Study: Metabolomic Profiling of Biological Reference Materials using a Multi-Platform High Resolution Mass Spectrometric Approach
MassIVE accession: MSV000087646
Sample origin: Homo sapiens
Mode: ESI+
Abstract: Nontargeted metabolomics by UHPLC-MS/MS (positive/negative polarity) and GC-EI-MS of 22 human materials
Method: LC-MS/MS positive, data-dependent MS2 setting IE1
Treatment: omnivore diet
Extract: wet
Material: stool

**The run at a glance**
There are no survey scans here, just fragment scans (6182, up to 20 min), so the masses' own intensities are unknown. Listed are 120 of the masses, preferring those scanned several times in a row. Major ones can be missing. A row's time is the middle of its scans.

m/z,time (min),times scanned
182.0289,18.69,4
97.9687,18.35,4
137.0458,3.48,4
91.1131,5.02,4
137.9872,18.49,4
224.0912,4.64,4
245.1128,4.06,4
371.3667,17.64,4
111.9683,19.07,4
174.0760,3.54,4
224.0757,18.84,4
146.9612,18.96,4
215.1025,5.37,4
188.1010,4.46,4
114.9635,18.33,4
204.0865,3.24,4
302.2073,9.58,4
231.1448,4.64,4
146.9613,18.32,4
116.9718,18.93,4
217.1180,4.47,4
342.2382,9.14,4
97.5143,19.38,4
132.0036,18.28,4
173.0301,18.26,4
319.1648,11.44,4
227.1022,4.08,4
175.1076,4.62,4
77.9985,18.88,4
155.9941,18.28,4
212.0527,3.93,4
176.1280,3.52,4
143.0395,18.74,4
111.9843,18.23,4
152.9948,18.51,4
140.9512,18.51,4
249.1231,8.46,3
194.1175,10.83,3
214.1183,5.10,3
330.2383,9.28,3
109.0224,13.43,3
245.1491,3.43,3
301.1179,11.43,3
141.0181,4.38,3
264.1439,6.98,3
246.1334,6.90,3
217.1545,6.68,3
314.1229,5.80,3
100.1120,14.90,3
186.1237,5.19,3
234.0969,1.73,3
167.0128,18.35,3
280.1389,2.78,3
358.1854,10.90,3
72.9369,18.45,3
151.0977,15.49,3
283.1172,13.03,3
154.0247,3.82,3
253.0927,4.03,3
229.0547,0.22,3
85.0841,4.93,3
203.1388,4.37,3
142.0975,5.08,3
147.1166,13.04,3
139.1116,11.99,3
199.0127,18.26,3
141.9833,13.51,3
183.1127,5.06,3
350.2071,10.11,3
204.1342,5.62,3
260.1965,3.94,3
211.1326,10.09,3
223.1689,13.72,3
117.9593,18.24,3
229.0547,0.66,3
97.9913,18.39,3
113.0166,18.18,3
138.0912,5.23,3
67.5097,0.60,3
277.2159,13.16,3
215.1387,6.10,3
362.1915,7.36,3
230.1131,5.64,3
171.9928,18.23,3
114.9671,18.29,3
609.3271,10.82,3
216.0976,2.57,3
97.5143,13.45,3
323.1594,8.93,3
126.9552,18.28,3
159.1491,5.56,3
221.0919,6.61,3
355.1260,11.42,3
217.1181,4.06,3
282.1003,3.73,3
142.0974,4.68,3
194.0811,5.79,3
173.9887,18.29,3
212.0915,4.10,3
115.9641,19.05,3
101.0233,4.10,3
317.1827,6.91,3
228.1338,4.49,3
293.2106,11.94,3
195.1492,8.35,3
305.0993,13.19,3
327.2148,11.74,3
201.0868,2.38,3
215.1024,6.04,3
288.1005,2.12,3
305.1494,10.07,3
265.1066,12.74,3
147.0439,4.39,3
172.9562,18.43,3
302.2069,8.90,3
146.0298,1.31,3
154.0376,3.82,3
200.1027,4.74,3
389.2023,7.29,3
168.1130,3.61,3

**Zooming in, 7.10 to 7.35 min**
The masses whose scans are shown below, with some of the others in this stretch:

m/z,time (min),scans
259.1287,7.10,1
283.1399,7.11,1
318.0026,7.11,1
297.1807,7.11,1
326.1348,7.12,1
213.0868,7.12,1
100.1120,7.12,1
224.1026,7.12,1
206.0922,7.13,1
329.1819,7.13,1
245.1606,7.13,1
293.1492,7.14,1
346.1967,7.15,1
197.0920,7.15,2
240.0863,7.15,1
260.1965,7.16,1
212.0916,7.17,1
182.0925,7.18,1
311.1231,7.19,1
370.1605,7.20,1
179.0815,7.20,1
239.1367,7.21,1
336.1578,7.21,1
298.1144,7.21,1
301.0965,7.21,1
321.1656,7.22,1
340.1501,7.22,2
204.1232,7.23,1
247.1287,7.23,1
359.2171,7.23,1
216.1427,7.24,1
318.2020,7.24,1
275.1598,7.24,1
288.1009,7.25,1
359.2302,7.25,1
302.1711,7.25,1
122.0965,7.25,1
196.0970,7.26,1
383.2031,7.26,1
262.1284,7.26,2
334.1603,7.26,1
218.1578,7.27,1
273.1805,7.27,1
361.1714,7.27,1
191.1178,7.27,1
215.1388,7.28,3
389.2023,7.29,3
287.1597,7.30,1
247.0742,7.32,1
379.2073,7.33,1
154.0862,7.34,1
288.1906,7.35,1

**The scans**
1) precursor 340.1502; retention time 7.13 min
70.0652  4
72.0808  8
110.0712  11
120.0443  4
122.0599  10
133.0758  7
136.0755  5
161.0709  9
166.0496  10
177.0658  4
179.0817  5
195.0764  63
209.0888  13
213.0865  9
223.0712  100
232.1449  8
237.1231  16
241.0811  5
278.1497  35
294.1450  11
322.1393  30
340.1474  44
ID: Ion C15H22N3O6+, likely [M+H]+ of C15H21N3O6; structure open. (p = 0.73). Likely class: Carboxylic acids and derivatives.
Annotated peaks: 340.1474 = C15H22N3O6+ (precursor) | 322.1393 = C15H20N3O5+ (H2O lost) | 294.1450 = C14H20N3O4+ (CH2O2 lost) | 278.1497 = C14H20N3O3+ (CH2O3 lost) | 241.0811 = C10H13N2O5+ (C5H9NO lost) | 237.1231 = C12H17N2O3+ (C3H5NO3 lost) | 232.1449 = C13H18N3O+ (C2H4O5 lost) | 223.0712 = C10H11N2O4+ (C5H11NO2 lost) | 213.0865 = C9H13N2O4+ (C6H9NO2 lost) | 195.0764 = C9H11N2O3+ (C6H11NO3 lost) | 179.0817 = C9H11N2O2+ (C6H11NO4 lost) | 177.0658 = C9H9N2O2+ (C6H13NO4 lost) | 166.0496 = C8H8NO3+ (C7H14N2O3 lost) | 161.0709 = C9H9N2O+ (C6H13NO5 lost) | 136.0755 = C8H10NO+ | 133.0758 = C8H9N2+ | 122.0599 = C7H8NO+ | 120.0443 = C7H6NO+ | 110.0712 = C5H8N3+ | 72.0808 = C4H10N+

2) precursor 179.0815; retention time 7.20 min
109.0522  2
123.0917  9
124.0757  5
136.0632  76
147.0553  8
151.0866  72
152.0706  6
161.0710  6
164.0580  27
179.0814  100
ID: The ion is C9H11N2O2+. (p = 0.99).
Annotated peaks: 179.0814 = C9H11N2O2+ (precursor) | 164.0580 = C8H8N2O2+• | 161.0710 = C9H9N2O+ (H2O lost) | 152.0706 = C8H10NO2+ (HCN lost) | 151.0866 = C8H11N2O+ (CO lost) | 147.0553 = C8H7N2O+ (CH4O lost) | 136.0632 = C7H8N2O+• | 124.0757 = C7H10NO+ (C2HNO lost) | 123.0917 = C7H11N2+ (C2O2 lost)

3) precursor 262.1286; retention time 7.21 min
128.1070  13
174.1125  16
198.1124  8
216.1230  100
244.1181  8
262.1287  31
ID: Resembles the [M+H]+ spectrum of a known compound (CCC(C)C(NCC(O)C(O)C(O)CO)C(=O)O, m/z 266.1598); the precursor differs by -H4. Ion C11H20NO6+, neutral C11H19NO6. Suggests four fewer hydrogens (two more double bonds or rings). The scaffold is a hypothesis.
Annotated peaks: 262.1287 = C11H20NO6+ (precursor) | 244.1181 = C11H18NO5+ (H2O lost) | 216.1230 = C10H18NO4+ (CH2O2 lost) | 198.1124 = C10H16NO3+ (CH2O2 + H2O lost)

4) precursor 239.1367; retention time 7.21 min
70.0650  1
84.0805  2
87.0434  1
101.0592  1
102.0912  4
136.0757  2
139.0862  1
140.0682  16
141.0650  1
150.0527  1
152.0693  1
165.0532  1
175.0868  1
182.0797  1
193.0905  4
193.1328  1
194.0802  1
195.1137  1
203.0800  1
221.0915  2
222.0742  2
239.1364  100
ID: Best ion formula, uncertain: C10H20N2NaO3+. (p = 0.68). Likely class: Carboxylic acids and derivatives.
Annotated peaks: 239.1364 = C10H20N2NaO3+ (precursor) | 150.0527 = C6H9NNaO2+ (C4H11NO lost) | 141.0650 = C6H9N2O2+ | 140.0682 = C5H11NNaO2+ (C5H9NO lost) | 139.0862 = C7H11N2O+ | 136.0757 = C8H10NO+ | 102.0912 = C5H12NO+ (C5H8NNaO2 lost) | 101.0592 = C5H9O2+ (C5H11N2NaO lost) | 87.0434 = C4H7O2+ (C6H13N2NaO lost) | 84.0805 = C5H10N+ (C5H10NNaO3 lost) | 70.0650 = C4H8N+ (C6H12NNaO3 lost)

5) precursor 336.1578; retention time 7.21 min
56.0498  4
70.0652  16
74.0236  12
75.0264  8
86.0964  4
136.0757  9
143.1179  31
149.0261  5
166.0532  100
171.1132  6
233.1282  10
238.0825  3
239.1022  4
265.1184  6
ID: Ion C13H26N3O5S+, likely [M+H]+ of C13H25N3O5S; structure open. (p = 0.97). Likely class: Polypeptides.
Possible structures for C13H25N3O5S [M+H]+ (probability): CC(C)CC(NC(=O)CN)C(=O)NC(CCS(C)=O)C(=O)O (in silico): 5% | CCC(C)C(NC(=O)CN)C(=O)NC(CCS(C)=O)C(=O)O (in silico): 5% | other: 90%
Annotated peaks: 239.1022 = C11H15N2O4+ | 233.1282 = C13H17N2O2+ | 171.1132 = C8H15N2O2+ (C5H11NO3S lost) | 166.0532 = C5H12NO3S+ (C8H14N2O2 lost) | 149.0261 = C5H9O3S+ (C8H17N3O2 lost) | 143.1179 = C7H15N2O+ (C6H11NO4S lost) | 136.0757 = C8H10NO+ | 75.0264 = C3H7S+ | 74.0236 = C2H4NO2+ | 70.0652 = C4H8N+ | 56.0498 = C3H6N+

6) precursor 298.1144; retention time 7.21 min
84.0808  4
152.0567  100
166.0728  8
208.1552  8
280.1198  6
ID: The ion is C11H16N5O5+. (p = 1.00).
Annotated peaks: 166.0728 = C6H8N5O+ (C5H8O4 lost) | 152.0567 = C5H6N5O+ (C6H10O4 lost) | 84.0808 = C5H10N+

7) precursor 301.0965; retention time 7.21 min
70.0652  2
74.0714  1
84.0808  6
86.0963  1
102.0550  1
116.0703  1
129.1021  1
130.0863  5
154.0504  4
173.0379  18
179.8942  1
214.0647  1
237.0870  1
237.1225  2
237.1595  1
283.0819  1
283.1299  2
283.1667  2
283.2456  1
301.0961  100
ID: Fragments with one fitting formula: 130.0863 C6H12NO2+, 129.1021 C6H13N2O+, 116.0703 C5H10NO2+, 102.0550 C4H8NO2+, 86.0963 C5H12N+, 84.0808 C5H10N+, 70.0652 C4H8N+. Possible markers: 84.0808 (lysine or pipecolate immonium). Candidate ion formulas, none certain: C19H13N2O2+ 0.41. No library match.

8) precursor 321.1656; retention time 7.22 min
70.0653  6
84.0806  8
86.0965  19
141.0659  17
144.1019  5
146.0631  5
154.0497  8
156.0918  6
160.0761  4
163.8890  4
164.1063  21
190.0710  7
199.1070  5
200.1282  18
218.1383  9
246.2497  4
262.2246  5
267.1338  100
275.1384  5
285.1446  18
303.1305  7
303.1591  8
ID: Ion C13H25N2O7+, likely [M+H]+ of C13H24N2O7; structure open. (p = 0.93).
Annotated peaks: 285.1446 = C13H21N2O5+ (2 H2O lost) | 267.1338 = C13H19N2O4+ (3 H2O lost) | 218.1383 = C10H20NO4+ (C3H5NO3 lost) | 200.1282 = C10H18NO3+ (C3H7NO4 lost) | 199.1070 = C9H15N2O3+ (C4H10O4 lost) | 190.0710 = C7H12NO5+ (C6H13NO2 lost) | 164.1063 = C10H14NO+ | 160.0761 = C10H10NO+ | 154.0497 = C7H8NO3+ | 144.1019 = C7H14NO2+ (C6H11NO5 lost) | 141.0659 = C6H9N2O2+ (C7H16O5 lost) | 86.0965 = C5H12N+ | 84.0806 = C5H10N+ | 70.0653 = C4H8N+

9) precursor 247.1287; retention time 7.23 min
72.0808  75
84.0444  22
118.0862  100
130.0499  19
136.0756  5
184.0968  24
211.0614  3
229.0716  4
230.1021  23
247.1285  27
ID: [M+H]+ of C10H18N2O5; best candidate, uncertain: gamma-glutamylvaline, CC(C)C(NC(=O)CCC(N)C(=O)O)C(=O)O. (p = 0.70). Likely class: Carboxylic acids and derivatives.
Possible structures for C10H18N2O5 [M+H]+ (probability): gamma-glutamylvaline, CC(C)C(NC(=O)CCC(N)C(=O)O)C(=O)O: 70% | 2-amino-5-[[(1S)-1-carboxybutyl]amino]-5-oxopentanoic acid, CCCC(NC(=O)CCC(N)C(=O)O)C(=O)O: 4% | other: 26%
Annotated peaks: 247.1285 = C10H19N2O5+ (precursor) | 230.1021 = C10H16NO5+ (NH3 lost) | 184.0968 = C9H14NO3+ (CH5NO2 lost) | 136.0756 = C8H10NO+ | 130.0499 = C5H8NO3+ (C5H11NO2 lost) | 118.0862 = C5H12NO2+ (C5H7NO3 lost) | 84.0444 = C4H6NO+ (C6H13NO4 lost) | 72.0808 = C4H10N+ (C6H9NO5 lost)

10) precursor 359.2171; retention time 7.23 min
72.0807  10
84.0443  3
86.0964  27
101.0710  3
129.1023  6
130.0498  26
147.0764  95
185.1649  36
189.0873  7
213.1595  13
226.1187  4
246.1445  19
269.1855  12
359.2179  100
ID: Ion C17H31N2O6+, likely [M+H]+ of C17H30N2O6; structure open. (p = 0.71). Likely class: Carboxylic acids and derivatives.
Possible structures for C17H30N2O6 [M+H]+ (probability): NC(=O)CCC(NC(=O)CCCCCCCCCCC(=O)O)C(=O)O (in silico): 9% | CCOC(=O)CCCCCCCCC(=O)NC(CCC(N)=O)C(=O)O (in silico): 4% | other: 87%
Annotated peaks: 359.2179 = C17H31N2O6+ (precursor) | 269.1855 = C14H25N2O3+ (C3H6O3 lost) | 213.1595 = C11H21N2O2+ (C6H10O4 lost) | 189.0873 = C7H13N2O4+ (C10H18O2 lost) | 185.1649 = C10H21N2O+ (C7H10O5 lost) | 147.0764 = C5H11N2O3+ | 130.0498 = C5H8NO3+ | 129.1023 = C6H13N2O+ | 86.0964 = C5H12N+ | 72.0807 = C4H10N+

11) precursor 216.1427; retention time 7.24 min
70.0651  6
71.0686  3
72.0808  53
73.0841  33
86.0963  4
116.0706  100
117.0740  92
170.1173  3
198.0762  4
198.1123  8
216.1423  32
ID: Likely Valylproline, CC(C)C(N)C(=O)N1CCCC1C(=O)O or a close isomer (C10H18N2O3, [M+H]+). (p = 0.70) Likely class: Carboxylic acids and derivatives. What was isolated is the M+1 isotope of that ion.

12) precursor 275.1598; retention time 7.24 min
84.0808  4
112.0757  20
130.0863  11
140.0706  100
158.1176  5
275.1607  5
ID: Ion C12H23N2O5+, likely [M+H]+ of C12H22N2O5; structure open. (p = 0.79). Likely class: Carboxylic acids and derivatives.
Possible structures for C12H22N2O5 [M+H]+ (probability): CC(C)C(NCC(=O)NC(C(=O)O)C(C)C)C(=O)O: 17% | other: 83%
Annotated peaks: 275.1607 = C12H23N2O5+ (precursor) | 158.1176 = C8H16NO2+ (C4H7NO3 lost) | 140.0706 = C7H10NO2+ (C5H13NO3 lost) | 130.0863 = C6H12NO2+ (C6H11NO3 lost) | 112.0757 = C6H10NO+ (C6H13NO4 lost)

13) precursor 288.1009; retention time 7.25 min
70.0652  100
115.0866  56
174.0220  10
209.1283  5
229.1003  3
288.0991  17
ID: Ion C11H18N3O4S+, likely [M+H]+ of C11H17N3O4S; structure open. (p = 0.79). Likely class: Carboxylic acids and derivatives.
Annotated peaks: 288.0991 = C11H18N3O4S+ (precursor) | 209.1283 = C11H17N2O2+ (HNO2S lost) | 174.0220 = C6H8NO3S+ (C5H10N2O lost) | 115.0866 = C5H11N2O+ (C6H7NO3S lost) | 70.0652 = C4H8N+

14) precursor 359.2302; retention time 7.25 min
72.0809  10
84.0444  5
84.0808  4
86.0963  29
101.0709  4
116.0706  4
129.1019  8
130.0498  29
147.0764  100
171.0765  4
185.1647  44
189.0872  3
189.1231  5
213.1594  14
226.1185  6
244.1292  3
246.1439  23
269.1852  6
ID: Ion C16H31N4O5+, likely [M+H]+ of C16H30N4O5; structure open. (p = 0.95). Likely class: Polypeptides.
Possible structures for C16H30N4O5 [M+H]+ (probability): Val-Leu-Gln, CC(C)CC(NC(=O)C(N)C(C)C)C(=O)NC(CCC(N)=O)C(=O)O: 21% | Val-Ile-Gln, CCC(C)C(NC(=O)C(N)C(C)C)C(=O)NC(CCC(N)=O)C(=O)O: 12% | other: 67%
Annotated peaks: 269.1852 = C14H25N2O3+ (C2H6N2O2 lost) | 246.1439 = C10H20N3O4+ (C6H11NO lost) | 226.1185 = C10H16N3O3+ (C6H15NO2 lost) | 213.1594 = C11H21N2O2+ (C5H10N2O3 lost) | 189.1231 = C8H17N2O3+ (C8H14N2O2 lost) | 185.1647 = C10H21N2O+ (C6H10N2O4 lost) | 147.0764 = C5H11N2O3+ | 130.0498 = C5H8NO3+ | 129.1019 = C6H13N2O+ | 101.0709 = C4H9N2O+ | 86.0963 = C5H12N+ | 84.0444 = C4H6NO+ | 72.0809 = C4H10N+

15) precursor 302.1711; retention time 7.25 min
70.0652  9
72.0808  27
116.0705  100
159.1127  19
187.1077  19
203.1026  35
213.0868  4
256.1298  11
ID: Tentatively Ser-Val-Pro, CC(C)C(NC(=O)C(N)CO)C(=O)N1CCCC1C(=O)O or a related isomer (C13H23N3O5, [M+H]+). (p = 0.69). Likely class: Carboxylic acids and derivatives.
Annotated peaks: 256.1298 = C11H18N3O4+ (C2H6O lost) | 213.0868 = C9H13N2O4+ (C4H11NO lost) | 203.1026 = C8H15N2O4+ (C5H9NO lost) | 187.1077 = C8H15N2O3+ (C5H9NO2 lost) | 159.1127 = C7H15N2O2+ (C6H9NO3 lost) | 116.0705 = C5H10NO2+ (C8H14N2O3 lost) | 72.0808 = C4H10N+ | 70.0652 = C4H8N+

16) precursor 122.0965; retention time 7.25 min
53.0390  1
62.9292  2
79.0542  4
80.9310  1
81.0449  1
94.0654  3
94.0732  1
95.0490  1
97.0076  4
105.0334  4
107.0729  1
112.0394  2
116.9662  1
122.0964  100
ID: Ion C8H12N+, likely [M+H]+ of C8H11N; structure open.

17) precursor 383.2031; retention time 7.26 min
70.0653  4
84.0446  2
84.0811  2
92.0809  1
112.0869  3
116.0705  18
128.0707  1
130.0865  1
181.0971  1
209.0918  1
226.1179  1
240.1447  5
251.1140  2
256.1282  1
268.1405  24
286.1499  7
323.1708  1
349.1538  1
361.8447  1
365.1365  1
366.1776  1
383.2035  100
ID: Ion C16H27N6O5+, likely [M+H]+ of C16H26N6O5; structure open. (p = 0.96). Likely class: Polypeptides.
Annotated peaks: 383.2035 = C16H27N6O5+ (precursor) | 366.1776 = C16H24N5O5+ (NH3 lost) | 323.1708 = C15H23N4O4+ (CH4N2O lost) | 286.1499 = C11H20N5O4+ (C5H7NO lost) | 268.1405 = C11H18N5O3+ (C5H9NO2 lost) | 256.1282 = C11H18N3O4+ (C5H9N3O lost) | 251.1140 = C11H15N4O3+ (C5H12N2O2 lost) | 240.1447 = C10H18N5O2+ (C6H9NO3 lost) | 209.0918 = C10H13N2O3+ (C6H14N4O2 lost) | 181.0971 = C9H13N2O2+ | 116.0705 = C5H10NO2+ | 112.0869 = C5H10N3+ | 84.0811 = C5H10N+ | 84.0446 = C4H6NO+ | 70.0653 = C4H8N+

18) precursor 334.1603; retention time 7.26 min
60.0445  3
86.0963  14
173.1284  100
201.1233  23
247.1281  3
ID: Ion C13H24N3O7+, likely [M+H]+ of C13H23N3O7; structure open. (p = 0.96). Likely class: Polypeptides.
Possible structures for C13H23N3O7 [M+H]+ (probability): Ser-Leu-Asp, CC(C)CC(NC(=O)C(N)CO)C(=O)NC(CC(=O)O)C(=O)O: 11% | Ser-Ile-Asp, CCC(C)C(NC(=O)C(N)CO)C(=O)NC(CC(=O)O)C(=O)O: 3% | other: 86%
Annotated peaks: 201.1233 = C9H17N2O3+ (C4H7NO4 lost) | 173.1284 = C8H17N2O2+ (C5H7NO5 lost) | 86.0963 = C5H12N+

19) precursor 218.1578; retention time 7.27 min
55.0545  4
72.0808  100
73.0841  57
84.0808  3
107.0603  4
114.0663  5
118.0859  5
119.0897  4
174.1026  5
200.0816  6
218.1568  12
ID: Fragments with one fitting formula: 72.0808 C4H10N+. Formula: undetermined. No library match.

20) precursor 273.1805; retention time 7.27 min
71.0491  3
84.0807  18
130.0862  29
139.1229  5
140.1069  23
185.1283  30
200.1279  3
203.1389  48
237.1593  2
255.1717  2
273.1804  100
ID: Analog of Lys-C4:0 (CCCC(=O)NC(CCCCN)C(=O)O); mass difference +56.0262, +C3H4O. That gives C13H24N2O4 ([M+H]+). The link is tentative.
Annotated peaks: 273.1804 = C13H25N2O4+ (precursor) | 237.1593 = C13H21N2O2+ (2 H2O lost) | 203.1389 = C9H19N2O3+ (C4H6O lost) | 200.1279 = C10H18NO3+ (C3H7NO lost) | 185.1283 = C9H17N2O2+ (C4H8O2 lost) | 140.1069 = C8H14NO+ (C5H11NO3 lost) | 130.0862 = C6H12NO2+ (C7H13NO2 lost) | 84.0807 = C5H10N+ (C8H15NO4 lost) | 71.0491 = C4H7O+

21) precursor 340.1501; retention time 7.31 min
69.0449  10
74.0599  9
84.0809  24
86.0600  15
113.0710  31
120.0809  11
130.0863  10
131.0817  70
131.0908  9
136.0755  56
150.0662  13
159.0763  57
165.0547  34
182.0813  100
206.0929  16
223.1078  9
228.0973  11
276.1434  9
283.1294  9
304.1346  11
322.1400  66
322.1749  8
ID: Ion C15H22N3O6+, likely [M+H]+ of C15H21N3O6; structure open. (p = 0.99).
Possible structures for C15H21N3O6 [M+H]+ (probability): Gly-Thr-Tyr, CC(O)C(NC(=O)CN)C(=O)NC(Cc1ccc(O)cc1)C(=O)O: 35% | Ser-Ala-Tyr, CC(NC(=O)C(N)CO)C(=O)NC(Cc1ccc(O)cc1)C(=O)O: 15% | Ala-Ser-Tyr, CC(N)C(=O)NC(CO)C(=O)NC(Cc1ccc(O)cc1)C(=O)O: 3% | other: 47%
Annotated peaks: 322.1400 = C15H20N3O5+ (H2O lost) | 283.1294 = C13H19N2O5+ (C2H3NO lost) | 228.0973 = C9H14N3O4+ (C6H8O2 lost) | 223.1078 = C11H15N2O3+ (C4H7NO3 lost) | 206.0929 = C10H12N3O2+ (C5H10O4 lost) | 182.0813 = C9H12NO3+ (C6H10N2O3 lost) | 165.0547 = C9H9O3+ (C6H13N3O3 lost) | 159.0763 = C6H11N2O3+ (C9H11NO3 lost) | 150.0662 = C7H8N3O+ (C8H14O5 lost) | 136.0755 = C8H10NO+ | 131.0817 = C5H11N2O2+ | 130.0863 = C6H12NO2+ | 120.0809 = C8H10N+ | 113.0710 = C5H9N2O+ | 86.0600 = C4H8NO+ | 84.0809 = C5H10N+ | 74.0599 = C3H8NO+ | 69.0449 = C3H5N2+

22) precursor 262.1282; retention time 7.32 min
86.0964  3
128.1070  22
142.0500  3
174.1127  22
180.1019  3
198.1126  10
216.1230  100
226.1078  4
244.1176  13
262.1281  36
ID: Ion C11H20NO6+, likely [M+H]+ of C11H19NO6; structure open. (p = 0.98). Likely class: Carboxylic acids and derivatives.
Annotated peaks: 262.1281 = C11H20NO6+ (precursor) | 244.1176 = C11H18NO5+ (H2O lost) | 216.1230 = C10H18NO4+ (CH2O2 lost) | 198.1126 = C10H16NO3+ (CH2O2 + H2O lost) | 174.1127 = C8H16NO3+ (C3H4O3 lost) | 128.1070 = C7H14NO+ (C4H6O5 lost)

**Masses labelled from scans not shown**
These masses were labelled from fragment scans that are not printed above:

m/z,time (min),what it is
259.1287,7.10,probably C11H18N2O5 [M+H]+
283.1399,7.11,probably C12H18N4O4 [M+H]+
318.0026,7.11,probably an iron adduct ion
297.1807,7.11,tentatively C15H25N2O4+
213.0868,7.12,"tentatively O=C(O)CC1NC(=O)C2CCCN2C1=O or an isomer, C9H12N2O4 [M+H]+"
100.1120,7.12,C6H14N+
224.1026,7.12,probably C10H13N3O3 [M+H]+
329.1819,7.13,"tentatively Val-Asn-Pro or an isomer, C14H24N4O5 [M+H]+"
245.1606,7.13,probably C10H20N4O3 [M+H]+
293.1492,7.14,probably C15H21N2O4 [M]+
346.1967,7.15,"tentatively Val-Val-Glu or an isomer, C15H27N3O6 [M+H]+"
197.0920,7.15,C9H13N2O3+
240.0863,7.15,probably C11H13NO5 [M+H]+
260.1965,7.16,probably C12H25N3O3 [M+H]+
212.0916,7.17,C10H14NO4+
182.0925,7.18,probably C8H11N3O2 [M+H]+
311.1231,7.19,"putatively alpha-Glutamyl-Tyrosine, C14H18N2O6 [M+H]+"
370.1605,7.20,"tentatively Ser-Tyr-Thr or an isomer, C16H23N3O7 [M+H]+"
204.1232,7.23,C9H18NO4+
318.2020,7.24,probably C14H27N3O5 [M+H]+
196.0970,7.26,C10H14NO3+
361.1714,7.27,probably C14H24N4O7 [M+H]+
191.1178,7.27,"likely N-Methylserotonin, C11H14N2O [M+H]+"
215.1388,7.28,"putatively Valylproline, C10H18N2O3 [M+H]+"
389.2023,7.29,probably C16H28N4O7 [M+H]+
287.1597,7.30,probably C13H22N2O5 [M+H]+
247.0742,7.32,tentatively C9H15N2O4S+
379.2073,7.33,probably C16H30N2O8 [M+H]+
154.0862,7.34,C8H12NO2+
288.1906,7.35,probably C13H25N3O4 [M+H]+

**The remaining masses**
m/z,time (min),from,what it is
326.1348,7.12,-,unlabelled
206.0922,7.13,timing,probably [M+H-H2O]+ of the molecule that gives 224.1026 (C10H13N3O3)
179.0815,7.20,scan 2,C9H11N2O2+
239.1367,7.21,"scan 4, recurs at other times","tentatively C10H20N2NaO3+ (perhaps background, or a peak's tail)"
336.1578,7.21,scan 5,probably C13H25N3O5S [M+H]+
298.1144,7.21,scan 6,C11H16N5O5+
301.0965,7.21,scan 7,unlabelled
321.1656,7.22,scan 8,probably C13H24N2O7 [M+H]+
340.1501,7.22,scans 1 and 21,probably C15H21N3O6 [M+H]+
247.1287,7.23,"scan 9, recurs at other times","tentatively gamma-glutamylvaline, C10H18N2O5 [M+H]+ (perhaps background, or a peak's tail)"
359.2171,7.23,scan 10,probably C17H30N2O6 [M+H]+
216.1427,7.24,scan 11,perhaps an isotope peak of C10H19N2O3+
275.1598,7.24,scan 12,probably C12H22N2O5 [M+H]+
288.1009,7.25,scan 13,probably C11H17N3O4S [M+H]+
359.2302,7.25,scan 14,probably C16H30N4O5 [M+H]+
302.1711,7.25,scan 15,"tentatively Ser-Val-Pro or an isomer, C13H23N3O5 [M+H]+"
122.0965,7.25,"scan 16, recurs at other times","probably C8H11N [M+H]+ (perhaps background, or a peak's tail)"
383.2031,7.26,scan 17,probably C16H26N6O5 [M+H]+
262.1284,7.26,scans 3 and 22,probably C11H19NO6 [M+H]+
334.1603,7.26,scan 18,probably C13H23N3O7 [M+H]+
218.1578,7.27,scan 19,unlabelled
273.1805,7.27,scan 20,probably C13H24N2O4 [M+H]+

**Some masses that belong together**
- At 7.12 min, 2 masses probably come from one molecule, C10H13N3O3: 224.1026 [M+H]+ and 206.0922 [M+H-H2O]+.